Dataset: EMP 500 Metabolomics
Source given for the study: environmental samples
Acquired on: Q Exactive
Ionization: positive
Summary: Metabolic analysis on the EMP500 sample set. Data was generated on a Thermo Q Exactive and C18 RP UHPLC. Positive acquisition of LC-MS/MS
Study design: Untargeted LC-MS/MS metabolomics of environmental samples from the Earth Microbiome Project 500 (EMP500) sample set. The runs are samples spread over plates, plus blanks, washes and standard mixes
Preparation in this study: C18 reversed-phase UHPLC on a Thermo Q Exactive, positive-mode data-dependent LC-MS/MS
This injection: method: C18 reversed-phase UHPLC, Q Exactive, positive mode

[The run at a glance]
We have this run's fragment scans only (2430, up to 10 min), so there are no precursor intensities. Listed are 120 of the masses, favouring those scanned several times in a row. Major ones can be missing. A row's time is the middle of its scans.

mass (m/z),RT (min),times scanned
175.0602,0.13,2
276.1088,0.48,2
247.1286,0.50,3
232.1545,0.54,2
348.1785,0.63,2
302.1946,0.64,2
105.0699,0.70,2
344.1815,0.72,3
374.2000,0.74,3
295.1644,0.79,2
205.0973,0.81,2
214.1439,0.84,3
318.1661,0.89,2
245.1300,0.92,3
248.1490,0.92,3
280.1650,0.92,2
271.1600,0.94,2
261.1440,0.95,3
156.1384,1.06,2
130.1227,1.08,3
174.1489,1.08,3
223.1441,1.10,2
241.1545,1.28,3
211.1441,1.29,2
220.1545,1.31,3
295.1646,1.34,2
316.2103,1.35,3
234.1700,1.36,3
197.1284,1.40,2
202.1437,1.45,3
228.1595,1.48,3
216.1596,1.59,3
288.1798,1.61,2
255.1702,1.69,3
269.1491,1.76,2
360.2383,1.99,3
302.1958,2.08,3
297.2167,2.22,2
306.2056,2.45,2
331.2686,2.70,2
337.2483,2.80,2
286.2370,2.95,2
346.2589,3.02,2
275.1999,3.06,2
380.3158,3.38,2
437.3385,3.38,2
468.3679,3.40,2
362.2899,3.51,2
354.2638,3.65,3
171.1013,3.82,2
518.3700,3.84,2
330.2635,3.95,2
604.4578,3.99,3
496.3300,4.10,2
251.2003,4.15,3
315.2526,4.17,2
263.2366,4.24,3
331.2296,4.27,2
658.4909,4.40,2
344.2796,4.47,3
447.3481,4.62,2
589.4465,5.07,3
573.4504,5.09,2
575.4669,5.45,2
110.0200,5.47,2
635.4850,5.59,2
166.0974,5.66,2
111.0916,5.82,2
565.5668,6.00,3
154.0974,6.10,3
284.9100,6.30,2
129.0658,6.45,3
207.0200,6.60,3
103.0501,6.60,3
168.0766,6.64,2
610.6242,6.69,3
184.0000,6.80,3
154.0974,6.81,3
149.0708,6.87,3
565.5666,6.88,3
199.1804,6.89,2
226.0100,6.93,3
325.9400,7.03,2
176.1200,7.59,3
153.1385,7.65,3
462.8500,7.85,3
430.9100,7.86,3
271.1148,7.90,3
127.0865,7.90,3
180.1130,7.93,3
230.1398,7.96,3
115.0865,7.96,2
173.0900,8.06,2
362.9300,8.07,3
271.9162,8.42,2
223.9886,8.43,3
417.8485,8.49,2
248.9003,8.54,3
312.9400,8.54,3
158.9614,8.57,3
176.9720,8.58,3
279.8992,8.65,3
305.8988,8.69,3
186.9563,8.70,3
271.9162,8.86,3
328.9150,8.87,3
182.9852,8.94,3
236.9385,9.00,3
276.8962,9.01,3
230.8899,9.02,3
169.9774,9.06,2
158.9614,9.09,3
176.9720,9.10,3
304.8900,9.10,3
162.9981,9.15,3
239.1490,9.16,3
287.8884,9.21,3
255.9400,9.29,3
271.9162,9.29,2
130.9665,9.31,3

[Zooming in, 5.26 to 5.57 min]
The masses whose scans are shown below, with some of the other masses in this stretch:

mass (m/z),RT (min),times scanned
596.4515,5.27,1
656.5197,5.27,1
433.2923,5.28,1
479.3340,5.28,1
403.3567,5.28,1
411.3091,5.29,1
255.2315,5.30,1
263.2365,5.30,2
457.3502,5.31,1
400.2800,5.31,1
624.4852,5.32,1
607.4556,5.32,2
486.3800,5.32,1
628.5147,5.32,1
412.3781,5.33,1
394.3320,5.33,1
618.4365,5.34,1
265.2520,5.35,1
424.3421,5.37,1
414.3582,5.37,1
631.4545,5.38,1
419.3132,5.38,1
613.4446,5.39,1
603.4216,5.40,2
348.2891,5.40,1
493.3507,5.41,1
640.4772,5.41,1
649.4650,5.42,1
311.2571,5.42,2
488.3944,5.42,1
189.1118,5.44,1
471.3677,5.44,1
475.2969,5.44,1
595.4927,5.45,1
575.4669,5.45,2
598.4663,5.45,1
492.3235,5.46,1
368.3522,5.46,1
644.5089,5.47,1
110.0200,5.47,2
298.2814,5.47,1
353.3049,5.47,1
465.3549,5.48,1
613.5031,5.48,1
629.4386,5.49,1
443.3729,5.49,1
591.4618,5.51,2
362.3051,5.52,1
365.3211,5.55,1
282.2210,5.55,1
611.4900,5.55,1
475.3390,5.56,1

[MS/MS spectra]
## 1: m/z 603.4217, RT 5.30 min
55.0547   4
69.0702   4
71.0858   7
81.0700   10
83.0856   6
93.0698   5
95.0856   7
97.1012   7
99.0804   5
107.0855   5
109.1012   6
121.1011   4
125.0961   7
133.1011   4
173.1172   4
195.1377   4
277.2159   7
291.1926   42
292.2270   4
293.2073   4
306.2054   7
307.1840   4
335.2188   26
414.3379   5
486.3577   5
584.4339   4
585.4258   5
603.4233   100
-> Tentative formulas, best first: C34H60NaO7+ 0.09. Fragments with one fitting formula: 133.1011 C10H13+, 109.1012 C8H13+, 107.0855 C8H11+, 97.1012 C7H13+, 95.0856 C7H11+, 93.0698 C7H9+, 83.0856 C6H11+, 81.0700 C6H9+, 71.0858 C5H11+, 69.0702 C5H9+, 55.0547 C4H7+.

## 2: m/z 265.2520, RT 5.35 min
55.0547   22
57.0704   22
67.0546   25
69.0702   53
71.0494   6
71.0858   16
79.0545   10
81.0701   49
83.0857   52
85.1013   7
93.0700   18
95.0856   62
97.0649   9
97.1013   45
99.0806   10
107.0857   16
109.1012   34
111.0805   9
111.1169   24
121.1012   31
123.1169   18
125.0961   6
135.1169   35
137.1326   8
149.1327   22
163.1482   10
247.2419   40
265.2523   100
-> Ion formula C18H33O+; adduct and structure open. Estimated probability 1.00. Likely class: Fatty Acyls.
Peak assignments:
265.2523 C18H33O+ precursor
247.2419 C18H31+ (H2O lost)
163.1482 C12H19+ (C6H14O lost)
149.1327 C11H17+ (C7H16O lost)
137.1326 C10H17+ (C8H16O lost)
135.1169 C10H15+ (C8H18O lost)
125.0961 C8H13O+ (C10H20 lost)
123.1169 C9H15+ (C9H18O lost)
111.1169 C8H15+ (C10H18O lost)
111.0805 C7H11O+ (C11H22 lost)
109.1012 C8H13+ (C10H20O lost)
107.0857 C8H11+ (C10H22O lost)
99.0806 C6H11O+ (C12H22 lost)
97.1013 C7H13+ (C11H20O lost)
97.0649 C6H9O+ (C12H24 lost)
95.0856 C7H11+ (C11H22O lost)
93.0700 C7H9+ (C11H24O lost)
85.1013 C6H13+ (C12H20O lost)
83.0857 C6H11+ (C12H22O lost)
81.0701 C6H9+ (C12H24O lost)
79.0545 C6H7+ (C12H26O lost)
71.0858 C5H11+ (C13H22O lost)
71.0494 C4H7O+ (C14H26 lost)
69.0702 C5H9+ (C13H24O lost)
67.0546 C5H7+ (C13H26O lost)
57.0704 C4H9+
55.0547 C4H7+

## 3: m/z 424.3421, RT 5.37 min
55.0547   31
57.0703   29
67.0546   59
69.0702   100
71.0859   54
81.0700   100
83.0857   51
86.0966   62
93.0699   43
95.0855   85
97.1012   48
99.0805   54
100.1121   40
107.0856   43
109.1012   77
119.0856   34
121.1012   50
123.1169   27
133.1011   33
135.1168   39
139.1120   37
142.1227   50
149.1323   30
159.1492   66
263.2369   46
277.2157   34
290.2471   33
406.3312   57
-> Ion formula probably C25H46NO4+. Estimated probability 0.89.
Peak assignments:
406.3312 C25H44NO3+ (H2O lost)
290.2471 C19H32NO+ (C6H14O3 lost)
277.2157 C18H29O2+ (C7H17NO2 lost)
263.2369 C18H31O+ (C7H15NO3 lost)
149.1323 C11H17+
142.1227 C8H16NO+
139.1120 C9H15O+
135.1168 C10H15+
133.1011 C10H13+
123.1169 C9H15+
119.0856 C9H11+
109.1012 C8H13+
107.0856 C8H11+
100.1121 C6H14N+
99.0805 C6H11O+
97.1012 C7H13+
95.0855 C7H11+
93.0699 C7H9+
86.0966 C5H12N+
83.0857 C6H11+
81.0700 C6H9+
71.0859 C5H11+
69.0702 C5H9+
67.0546 C5H7+
57.0703 C4H9+
55.0547 C4H7+

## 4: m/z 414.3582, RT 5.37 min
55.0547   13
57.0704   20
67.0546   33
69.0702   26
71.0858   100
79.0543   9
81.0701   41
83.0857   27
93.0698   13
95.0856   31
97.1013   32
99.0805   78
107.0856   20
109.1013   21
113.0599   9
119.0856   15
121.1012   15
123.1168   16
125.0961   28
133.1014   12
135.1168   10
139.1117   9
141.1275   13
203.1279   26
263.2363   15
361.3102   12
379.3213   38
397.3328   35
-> Ion formula C24H48NO4+; adduct and structure open. Estimated probability 1.00.
Peak assignments:
397.3328 C24H45O4+ (NH3 lost)
379.3213 C24H43O3+ (H2O + NH3 lost)
361.3102 C24H41O2+ (2 H2O + NH3 lost)
203.1279 C10H19O4+
141.1275 C9H17O+
139.1117 C9H15O+
135.1168 C10H15+
133.1014 C10H13+
125.0961 C8H13O+
123.1168 C9H15+
119.0856 C9H11+
113.0599 C6H9O2+
109.1013 C8H13+
107.0856 C8H11+
99.0805 C6H11O+
97.1013 C7H13+
95.0856 C7H11+
93.0698 C7H9+
83.0857 C6H11+
81.0701 C6H9+
79.0543 C6H7+
71.0858 C5H11+
69.0702 C5H9+
67.0546 C5H7+
57.0704 C4H9+
55.0547 C4H7+

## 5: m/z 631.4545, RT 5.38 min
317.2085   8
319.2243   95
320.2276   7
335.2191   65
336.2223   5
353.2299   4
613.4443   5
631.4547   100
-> C36H64NaO7+; most likely C36H64O7 as [M+Na]+. No structure assigned. Estimated probability 0.82.
Peak assignments:
631.4547 C36H64NaO7+ precursor
613.4443 C36H62NaO6+ (H2O lost)
353.2299 C18H34NaO5+
335.2191 C18H32NaO4+
319.2243 C18H32NaO3+
317.2085 C18H30NaO3+

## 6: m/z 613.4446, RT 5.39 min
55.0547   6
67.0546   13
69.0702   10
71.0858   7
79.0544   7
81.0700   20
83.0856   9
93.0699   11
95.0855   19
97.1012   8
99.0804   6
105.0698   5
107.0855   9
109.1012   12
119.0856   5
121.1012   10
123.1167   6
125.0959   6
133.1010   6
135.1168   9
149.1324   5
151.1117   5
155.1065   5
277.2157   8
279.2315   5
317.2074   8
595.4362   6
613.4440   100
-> Ion formula probably C36H62NaO6+. Estimated probability 0.54.
Peak assignments:
613.4440 C36H62NaO6+ precursor
595.4362 C36H60NaO5+ (H2O lost)
317.2074 C18H30NaO3+
279.2315 C18H31O2+
277.2157 C18H29O2+
155.1065 C9H15O2+
151.1117 C10H15O+
149.1324 C11H17+
135.1168 C10H15+
133.1010 C10H13+
125.0959 C8H13O+
123.1167 C9H15+
119.0856 C9H11+
109.1012 C8H13+
107.0855 C8H11+
105.0698 C8H9+
99.0804 C6H11O+
97.1012 C7H13+
95.0855 C7H11+
93.0699 C7H9+
83.0856 C6H11+
81.0700 C6H9+
79.0544 C6H7+
71.0858 C5H11+
69.0702 C5H9+
67.0546 C5H7+
55.0547 C4H7+

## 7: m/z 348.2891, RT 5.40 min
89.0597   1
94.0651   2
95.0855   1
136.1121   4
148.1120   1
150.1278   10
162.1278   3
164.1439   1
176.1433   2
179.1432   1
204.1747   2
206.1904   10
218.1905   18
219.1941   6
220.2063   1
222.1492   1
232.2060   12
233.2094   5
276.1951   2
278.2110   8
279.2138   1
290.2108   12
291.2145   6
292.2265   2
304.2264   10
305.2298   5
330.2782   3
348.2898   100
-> Ion formula probably C22H38NO2+. Estimated probability 0.89.
Peak assignments:
348.2898 C22H38NO2+ precursor
330.2782 C22H36NO+ (H2O lost)
304.2264 C19H30NO2+ (C3H8 lost)
292.2265 C18H30NO2+ (C4H8 lost)
290.2108 C18H28NO2+ (C4H10 lost)
278.2110 C17H28NO2+ (C5H10 lost)
276.1951 C17H26NO2+ (C5H12 lost)
232.2060 C16H26N+ (C6H12O2 lost)
222.1492 C13H20NO2+ (C9H18 lost)
220.2063 C15H26N+ (C7H12O2 lost)
218.1905 C15H24N+ (C7H14O2 lost)
206.1904 C14H24N+ (C8H14O2 lost)
204.1747 C14H22N+ (C8H16O2 lost)
179.1432 C12H19O+ (C10H19NO lost)
176.1433 C12H18N+ (C10H20O2 lost)
164.1439 C11H18N+ (C11H20O2 lost)
162.1278 C11H16N+ (C11H22O2 lost)
150.1278 C10H16N+ (C12H22O2 lost)
148.1120 C10H14N+
136.1121 C9H14N+
95.0855 C7H11+
94.0651 C6H8N+

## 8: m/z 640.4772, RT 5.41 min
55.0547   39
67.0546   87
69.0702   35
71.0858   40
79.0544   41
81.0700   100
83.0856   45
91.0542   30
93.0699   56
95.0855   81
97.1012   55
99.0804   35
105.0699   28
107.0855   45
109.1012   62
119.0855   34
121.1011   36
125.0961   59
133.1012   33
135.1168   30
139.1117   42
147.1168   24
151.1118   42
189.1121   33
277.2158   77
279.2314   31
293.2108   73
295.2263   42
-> C36H66NO8+; most likely C36H62O8 as [M+NH4]+. No structure assigned. Estimated probability 0.73.
Peak assignments:
295.2263 C18H31O3+
293.2108 C18H29O3+
279.2314 C18H31O2+
277.2158 C18H29O2+
189.1121 C9H17O4+
151.1118 C10H15O+
147.1168 C11H15+
139.1117 C9H15O+
135.1168 C10H15+
133.1012 C10H13+
125.0961 C8H13O+
119.0855 C9H11+
109.1012 C8H13+
107.0855 C8H11+
105.0699 C8H9+
99.0804 C6H11O+
97.1012 C7H13+
95.0855 C7H11+
93.0699 C7H9+
91.0542 C7H7+
83.0856 C6H11+
81.0700 C6H9+
79.0544 C6H7+
71.0858 C5H11+
69.0702 C5H9+
67.0546 C5H7+
55.0547 C4H7+

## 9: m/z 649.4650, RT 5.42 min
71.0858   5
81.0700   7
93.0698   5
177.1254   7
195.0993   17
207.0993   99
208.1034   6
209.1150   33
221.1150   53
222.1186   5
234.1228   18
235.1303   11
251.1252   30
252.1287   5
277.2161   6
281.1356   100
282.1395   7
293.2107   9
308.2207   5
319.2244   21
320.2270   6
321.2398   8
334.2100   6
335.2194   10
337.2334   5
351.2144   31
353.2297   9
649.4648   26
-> Ion formula probably C36H66NaO8+. This ion alone may not settle the call. Estimated probability 0.73.
Peak assignments:
649.4648 C36H66NaO8+ precursor
353.2297 C18H34NaO5+
351.2144 C18H32NaO5+
337.2334 C18H34NaO4+
335.2194 C18H32NaO4+
321.2398 C18H34NaO3+
319.2244 C18H32NaO3+
293.2107 C18H29O3+
281.1356 C13H22NaO5+
277.2161 C18H29O2+
251.1252 C12H20NaO4+
235.1303 C12H20NaO3+
221.1150 C11H18NaO3+
209.1150 C10H18NaO3+
207.0993 C10H16NaO3+
195.0993 C9H16NaO3+
177.1254 C10H18NaO+
93.0698 C7H9+
81.0700 C6H9+
71.0858 C5H11+

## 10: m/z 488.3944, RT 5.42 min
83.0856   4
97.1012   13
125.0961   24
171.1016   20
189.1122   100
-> Tentatively 12-(8-carboxyoctanoyloxy)octadecanoic acid, CCCCCCC(CCCCCCCCCCC(=O)O)OC(=O)CCCCCCCC(=O)O or a related isomer (C27H50O6, [M+NH4]+). Estimated probability 0.50.
Peak assignments:
189.1122 C9H17O4+
171.1016 C9H15O3+
125.0961 C8H13O+
97.1012 C7H13+
83.0856 C6H11+
Possible structures for C27H50O6 [M+NH4]+ (probability):
12-(8-carboxyoctanoyloxy)octadecanoic acid, CCCCCCC(CCCCCCCCCCC(=O)O)OC(=O)CCCCCCCC(=O)O, p=0.34
none of these, p=0.66

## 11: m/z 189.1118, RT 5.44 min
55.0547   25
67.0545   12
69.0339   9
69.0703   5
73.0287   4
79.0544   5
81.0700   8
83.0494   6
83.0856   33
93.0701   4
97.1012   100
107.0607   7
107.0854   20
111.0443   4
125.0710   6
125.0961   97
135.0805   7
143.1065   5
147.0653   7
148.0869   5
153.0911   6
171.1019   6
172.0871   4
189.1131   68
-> Azelaic acid, C9H16O4, [M+H]+, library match (level 2). SMILES C(CCCCCCC(=O)O)C(=O)O. Compound class: Fatty Acyls.
Peak assignments:
189.1131 C9H17O4+ precursor
171.1019 C9H15O3+ (H2O lost)
153.0911 C9H13O2+ (2 H2O lost)
143.1065 C8H15O2+ (CH2O2 lost)
135.0805 C9H11O+ (3 H2O lost)
125.0961 C8H13O+ (CH2O2 + H2O lost)
107.0854 C8H11+
97.1012 C7H13+ (C2H4O4 lost)
93.0701 C7H9+
83.0856 C6H11+ (C3H6O4 lost)
83.0494 C5H7O+ (C4H10O3 lost)
81.0700 C6H9+ (C3H8O4 lost)
79.0544 C6H7+
69.0703 C5H9+ (C4H8O4 lost)
69.0339 C4H5O+ (C5H12O3 lost)
67.0545 C5H7+ (C4H10O4 lost)
55.0547 C4H7+ (C5H10O4 lost)

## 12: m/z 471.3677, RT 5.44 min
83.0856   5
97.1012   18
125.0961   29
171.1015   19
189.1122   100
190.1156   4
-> Comes out with scan 10, and the two masses fit one molecule, C27H50O6, as [M+NH4]+ there and [M+H]+ here. That would make the ion C27H51O6+.
Peak assignments:
189.1122 C9H17O4+
171.1015 C9H15O3+
125.0961 C8H13O+
97.1012 C7H13+
83.0856 C6H11+

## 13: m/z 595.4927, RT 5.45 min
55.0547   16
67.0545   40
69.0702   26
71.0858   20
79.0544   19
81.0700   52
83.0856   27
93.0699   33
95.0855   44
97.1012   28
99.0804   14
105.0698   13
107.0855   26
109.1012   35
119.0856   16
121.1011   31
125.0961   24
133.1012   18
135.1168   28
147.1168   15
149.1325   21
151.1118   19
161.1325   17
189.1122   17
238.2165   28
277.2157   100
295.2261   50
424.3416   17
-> Ion formula probably C36H67O6+. This spectrum alone may not be enough to confirm it. Estimated probability 0.69.
Peak assignments:
295.2261 C18H31O3+
277.2157 C18H29O2+
189.1122 C9H17O4+
161.1325 C12H17+
151.1118 C10H15O+
149.1325 C11H17+
147.1168 C11H15+
135.1168 C10H15+
133.1012 C10H13+
125.0961 C8H13O+
119.0856 C9H11+
109.1012 C8H13+
107.0855 C8H11+
105.0698 C8H9+
99.0804 C6H11O+
97.1012 C7H13+
95.0855 C7H11+
93.0699 C7H9+
83.0856 C6H11+
81.0700 C6H9+
79.0544 C6H7+
71.0858 C5H11+
69.0702 C5H9+
67.0545 C5H7+
55.0547 C4H7+

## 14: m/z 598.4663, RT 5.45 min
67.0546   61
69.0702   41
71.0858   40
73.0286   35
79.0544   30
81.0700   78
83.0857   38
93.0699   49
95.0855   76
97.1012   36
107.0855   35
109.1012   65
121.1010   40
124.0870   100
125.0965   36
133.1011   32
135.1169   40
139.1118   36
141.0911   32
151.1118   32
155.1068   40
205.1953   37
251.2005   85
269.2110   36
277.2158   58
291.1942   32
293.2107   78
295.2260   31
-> Fragments with one fitting formula: 155.1068 C9H15O2+, 141.0911 C8H13O2+, 135.1169 C10H15+, 133.1011 C10H13+, 125.0965 C8H13O+, 109.1012 C8H13+, 107.0855 C8H11+, 97.1012 C7H13+, 95.0855 C7H11+, 93.0699 C7H9+, 83.0857 C6H11+, 81.0700 C6H9+, 79.0544 C6H7+, 73.0286 C3H5O2+, 71.0858 C5H11+, 69.0702 C5H9+, 67.0546 C5H7+.

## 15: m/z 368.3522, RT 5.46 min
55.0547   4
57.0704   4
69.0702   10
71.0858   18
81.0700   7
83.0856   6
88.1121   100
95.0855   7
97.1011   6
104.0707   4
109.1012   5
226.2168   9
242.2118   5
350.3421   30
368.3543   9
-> C23H46NO2+; most likely C23H45NO2 as [M+H]+. No structure assigned. Estimated probability 0.90.
Peak assignments:
368.3543 C23H46NO2+ precursor
350.3421 C23H44NO+ (H2O lost)
242.2118 C14H28NO2+ (C9H18 lost)
226.2168 C14H28NO+ (C9H18O lost)
109.1012 C8H13+
104.0707 C4H10NO2+
97.1011 C7H13+
95.0855 C7H11+
88.1121 C5H14N+
83.0856 C6H11+
81.0700 C6H9+
71.0858 C5H11+
69.0702 C5H9+
57.0704 C4H9+
55.0547 C4H7+

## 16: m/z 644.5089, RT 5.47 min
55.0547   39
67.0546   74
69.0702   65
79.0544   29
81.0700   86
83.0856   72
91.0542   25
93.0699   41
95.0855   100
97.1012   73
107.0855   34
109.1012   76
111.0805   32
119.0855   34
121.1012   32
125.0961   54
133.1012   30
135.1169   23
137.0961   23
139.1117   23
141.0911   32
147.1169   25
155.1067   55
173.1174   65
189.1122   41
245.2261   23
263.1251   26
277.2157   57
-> Ion formula probably C36H70NO8+.
Peak assignments:
277.2157 C18H29O2+
245.2261 C18H29+
189.1122 C9H17O4+
173.1174 C9H17O3+
155.1067 C9H15O2+
147.1169 C11H15+
141.0911 C8H13O2+
139.1117 C9H15O+
137.0961 C9H13O+
135.1169 C10H15+
133.1012 C10H13+
125.0961 C8H13O+
119.0855 C9H11+
111.0805 C7H11O+
109.1012 C8H13+
107.0855 C8H11+
97.1012 C7H13+
95.0855 C7H11+
93.0699 C7H9+
91.0542 C7H7+
83.0856 C6H11+
81.0700 C6H9+
79.0544 C6H7+
69.0702 C5H9+
67.0546 C5H7+
55.0547 C4H7+

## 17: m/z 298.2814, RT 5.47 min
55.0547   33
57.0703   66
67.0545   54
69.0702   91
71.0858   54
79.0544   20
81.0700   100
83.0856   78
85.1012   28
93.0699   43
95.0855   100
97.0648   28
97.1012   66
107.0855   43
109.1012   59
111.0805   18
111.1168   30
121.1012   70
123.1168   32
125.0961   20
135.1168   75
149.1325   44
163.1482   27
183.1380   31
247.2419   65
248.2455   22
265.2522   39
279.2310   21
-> Ion formula probably C19H37O2+. The selected precursor is its M+1 isotope peak. Estimated probability 0.86.

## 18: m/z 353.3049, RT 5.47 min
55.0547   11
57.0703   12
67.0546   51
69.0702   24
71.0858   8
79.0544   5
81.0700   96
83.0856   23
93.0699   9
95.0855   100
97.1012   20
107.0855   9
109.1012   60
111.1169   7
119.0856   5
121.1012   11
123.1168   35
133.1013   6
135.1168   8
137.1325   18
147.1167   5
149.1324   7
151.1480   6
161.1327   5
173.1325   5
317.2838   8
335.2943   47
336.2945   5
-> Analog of FA 18:2;O; mass difference +56.0626, +C4H8. Likely C22H40O3, observed as [M+H]+. Suggests C4H8 more (longer chain). Treat the relationship as a lead only.
Peak assignments:
335.2943 C22H39O2+ (H2O lost)
317.2838 C22H37O+ (2 H2O lost)
173.1325 C13H17+
161.1327 C12H17+
151.1480 C11H19+
149.1324 C11H17+
147.1167 C11H15+
137.1325 C10H17+
135.1168 C10H15+
133.1013 C10H13+
123.1168 C9H15+
119.0856 C9H11+
111.1169 C8H15+
109.1012 C8H13+
107.0855 C8H11+
97.1012 C7H13+
95.0855 C7H11+
93.0699 C7H9+
83.0856 C6H11+
81.0700 C6H9+
79.0544 C6H7+
71.0858 C5H11+
69.0702 C5H9+
67.0546 C5H7+
57.0703 C4H9+
55.0547 C4H7+

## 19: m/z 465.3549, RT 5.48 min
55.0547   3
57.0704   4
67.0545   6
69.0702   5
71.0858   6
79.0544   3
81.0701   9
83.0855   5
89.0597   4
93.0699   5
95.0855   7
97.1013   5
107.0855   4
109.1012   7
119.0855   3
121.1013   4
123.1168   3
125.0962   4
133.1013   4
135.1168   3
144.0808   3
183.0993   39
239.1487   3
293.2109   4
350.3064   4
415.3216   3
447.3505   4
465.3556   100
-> Fragments with one fitting formula: 144.0808 C10H10N+, 135.1168 C10H15+, 133.1013 C10H13+, 123.1168 C9H15+, 119.0855 C9H11+, 109.1012 C8H13+, 107.0855 C8H11+, 97.1013 C7H13+, 95.0855 C7H11+, 93.0699 C7H9+, 89.0597 C4H9O2+, 83.0855 C6H11+, 81.0701 C6H9+, 79.0544 C6H7+, 71.0858 C5H11+, 69.0702 C5H9+, 67.0545 C5H7+, 57.0704 C4H9+, 55.0547 C4H7+.

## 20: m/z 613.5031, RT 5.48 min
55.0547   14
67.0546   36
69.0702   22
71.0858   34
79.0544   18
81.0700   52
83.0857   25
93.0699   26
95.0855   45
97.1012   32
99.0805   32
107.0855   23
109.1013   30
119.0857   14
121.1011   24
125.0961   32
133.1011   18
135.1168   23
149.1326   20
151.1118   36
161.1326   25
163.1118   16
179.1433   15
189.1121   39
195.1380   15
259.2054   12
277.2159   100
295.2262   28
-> Tentative formulas, best first: C36H69O7+ 0.81. Top candidate: [M+H]+ of C36H68O7. Under C36H69O7+: assigned product ions: 295.2262 C18H31O3+, 277.2159 C18H29O2+, 259.2054 C18H27O+, 195.1380 C12H19O2+, 189.1121 C9H17O4+, 179.1433 C12H19O+, 163.1118 C11H15O+, 161.1326 C12H17+, 151.1118 C10H15O+, 149.1326 C11H17+, 135.1168 C10H15+, 133.1011 C10H13+, 125.0961 C8H13O+, 119.0857 C9H11+, 109.1013 C8H13+, 107.0855 C8H11+, 99.0805 C6H11O+, 97.1012 C7H13+, 95.0855 C7H11+, 93.0699 C7H9+, 83.0857 C6H11+, 81.0700 C6H9+, 79.0544 C6H7+, 71.0858 C5H11+, 69.0702 C5H9+, 67.0546 C5H7+, 55.0547 C4H7+.

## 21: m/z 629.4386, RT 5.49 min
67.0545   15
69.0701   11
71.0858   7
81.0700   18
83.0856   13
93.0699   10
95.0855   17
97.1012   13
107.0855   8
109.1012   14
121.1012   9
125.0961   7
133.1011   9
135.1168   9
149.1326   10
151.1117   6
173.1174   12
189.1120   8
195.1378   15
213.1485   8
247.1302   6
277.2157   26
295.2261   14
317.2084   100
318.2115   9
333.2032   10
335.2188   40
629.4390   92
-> C36H62NaO7+; most likely C36H62O7 as [M+Na]+. No structure assigned. Estimated probability 0.70.
Peak assignments:
629.4390 C36H62NaO7+ precursor
335.2188 C18H32NaO4+
333.2032 C18H30NaO4+
317.2084 C18H30NaO3+
277.2157 C18H29O2+
247.1302 C13H20NaO3+
213.1485 C12H21O3+
195.1378 C12H19O2+
189.1120 C9H17O4+
173.1174 C9H17O3+
151.1117 C10H15O+
149.1326 C11H17+
135.1168 C10H15+
133.1011 C10H13+
125.0961 C8H13O+
109.1012 C8H13+
107.0855 C8H11+
97.1012 C7H13+
95.0855 C7H11+
93.0699 C7H9+
83.0856 C6H11+
81.0700 C6H9+
71.0858 C5H11+
69.0701 C5H9+
67.0545 C5H7+

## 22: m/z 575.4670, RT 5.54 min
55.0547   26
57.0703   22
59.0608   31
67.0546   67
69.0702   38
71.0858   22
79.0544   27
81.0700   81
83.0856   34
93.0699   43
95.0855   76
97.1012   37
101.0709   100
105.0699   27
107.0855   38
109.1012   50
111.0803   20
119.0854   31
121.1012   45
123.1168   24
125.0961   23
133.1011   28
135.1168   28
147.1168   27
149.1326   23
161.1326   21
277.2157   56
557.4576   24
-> Ion formula probably C36H63O5+. Estimated probability 0.86. Likely class: Glycerolipids.
Peak assignments:
557.4576 C36H61O4+ (H2O lost)
277.2157 C18H29O2+
161.1326 C12H17+
149.1326 C11H17+
147.1168 C11H15+
135.1168 C10H15+
133.1011 C10H13+
125.0961 C8H13O+
123.1168 C9H15+
119.0854 C9H11+
111.0803 C7H11O+
109.1012 C8H13+
107.0855 C8H11+
105.0699 C8H9+
97.1012 C7H13+
95.0855 C7H11+
93.0699 C7H9+
83.0856 C6H11+
81.0700 C6H9+
79.0544 C6H7+
71.0858 C5H11+
69.0702 C5H9+
67.0546 C5H7+
57.0703 C4H9+
55.0547 C4H7+

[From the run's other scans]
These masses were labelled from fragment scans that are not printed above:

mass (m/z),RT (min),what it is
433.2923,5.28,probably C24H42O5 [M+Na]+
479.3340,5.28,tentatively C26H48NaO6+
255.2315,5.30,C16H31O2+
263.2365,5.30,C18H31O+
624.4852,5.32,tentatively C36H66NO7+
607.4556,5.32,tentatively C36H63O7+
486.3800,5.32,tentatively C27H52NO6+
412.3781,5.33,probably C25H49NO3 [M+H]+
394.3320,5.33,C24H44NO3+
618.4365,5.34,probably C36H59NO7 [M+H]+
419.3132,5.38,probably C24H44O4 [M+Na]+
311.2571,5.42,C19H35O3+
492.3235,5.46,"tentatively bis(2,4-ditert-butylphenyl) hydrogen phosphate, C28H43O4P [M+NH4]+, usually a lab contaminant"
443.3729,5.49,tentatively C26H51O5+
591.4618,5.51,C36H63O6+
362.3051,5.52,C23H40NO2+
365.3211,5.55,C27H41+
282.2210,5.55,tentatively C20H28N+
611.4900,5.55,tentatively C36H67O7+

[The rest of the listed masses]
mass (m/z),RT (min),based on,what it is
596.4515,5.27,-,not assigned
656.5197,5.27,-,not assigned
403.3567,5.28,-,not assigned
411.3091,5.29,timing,probably [M+H]+ of the molecule that gives 433.2923 (C24H42O5)
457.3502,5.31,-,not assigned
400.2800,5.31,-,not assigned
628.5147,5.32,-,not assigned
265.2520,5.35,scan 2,C18H33O+
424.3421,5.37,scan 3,tentatively C25H46NO4+
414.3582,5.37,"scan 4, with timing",probably [M+NH4]+ of the molecule that gives 419.3132 (C24H44O4)
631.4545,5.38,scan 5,probably C36H64O7 [M+Na]+
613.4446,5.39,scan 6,tentatively C36H62NaO6+
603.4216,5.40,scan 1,not assigned
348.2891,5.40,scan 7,tentatively C22H38NO2+
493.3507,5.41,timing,probably [M+Na]+ of the molecule that gives 488.3944 (tentatively 12-(8-carboxyoctanoyloxy)octadecanoic acid or an isomer)
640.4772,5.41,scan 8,probably C36H62O8 [M+NH4]+
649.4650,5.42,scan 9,tentatively C36H66NaO8+
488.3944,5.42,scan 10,"tentatively 12-(8-carboxyoctanoyloxy)octadecanoic acid or an isomer, C27H50O6 [M+NH4]+"
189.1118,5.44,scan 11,"putatively Azelaic acid, C9H16O4 [M+H]+"
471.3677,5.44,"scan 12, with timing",probably [M+H]+ of the molecule that gives 488.3944 (tentatively 12-(8-carboxyoctanoyloxy)octadecanoic acid or an isomer)
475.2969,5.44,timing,"probably [M+H]+ of the molecule that gives 492.3235 (C28H43O4P), usually a lab contaminant"
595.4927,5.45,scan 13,tentatively C36H67O6+
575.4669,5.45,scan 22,tentatively C36H63O5+
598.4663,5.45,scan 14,not assigned
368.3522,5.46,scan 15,probably C23H45NO2 [M+H]+
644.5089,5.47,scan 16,tentatively C36H70NO8+
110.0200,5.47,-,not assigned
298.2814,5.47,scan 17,perhaps an isotope peak of C19H37O2+
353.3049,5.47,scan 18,probably C22H40O3 [M+H]+
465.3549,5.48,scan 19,not assigned
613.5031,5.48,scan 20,not assigned
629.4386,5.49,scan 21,probably C36H62O7 [M+Na]+
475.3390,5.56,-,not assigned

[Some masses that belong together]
- At 5.28 min, 2 masses probably come from one molecule, C24H42O5: 433.2923 [M+Na]+ and 411.3091 [M+H]+.
- At 5.38 min, 2 masses probably come from one molecule, C24H44O4: 419.3132 [M+Na]+ and 414.3582 [M+NH4]+.
- At 5.42 min, 3 masses probably come from one molecule, tentatively 12-(8-carboxyoctanoyloxy)octadecanoic acid or an isomer (C27H50O6): 488.3944 [M+NH4]+, 471.3677 [M+H]+ and 493.3507 [M+Na]+.
- At 5.46 min, 2 masses probably come from one molecule, tentatively bis(2,4-ditert-butylphenyl) hydrogen phosphate (C28H43O4P), usually a lab contaminant: 492.3235 [M+NH4]+ and 475.2969 [M+H]+.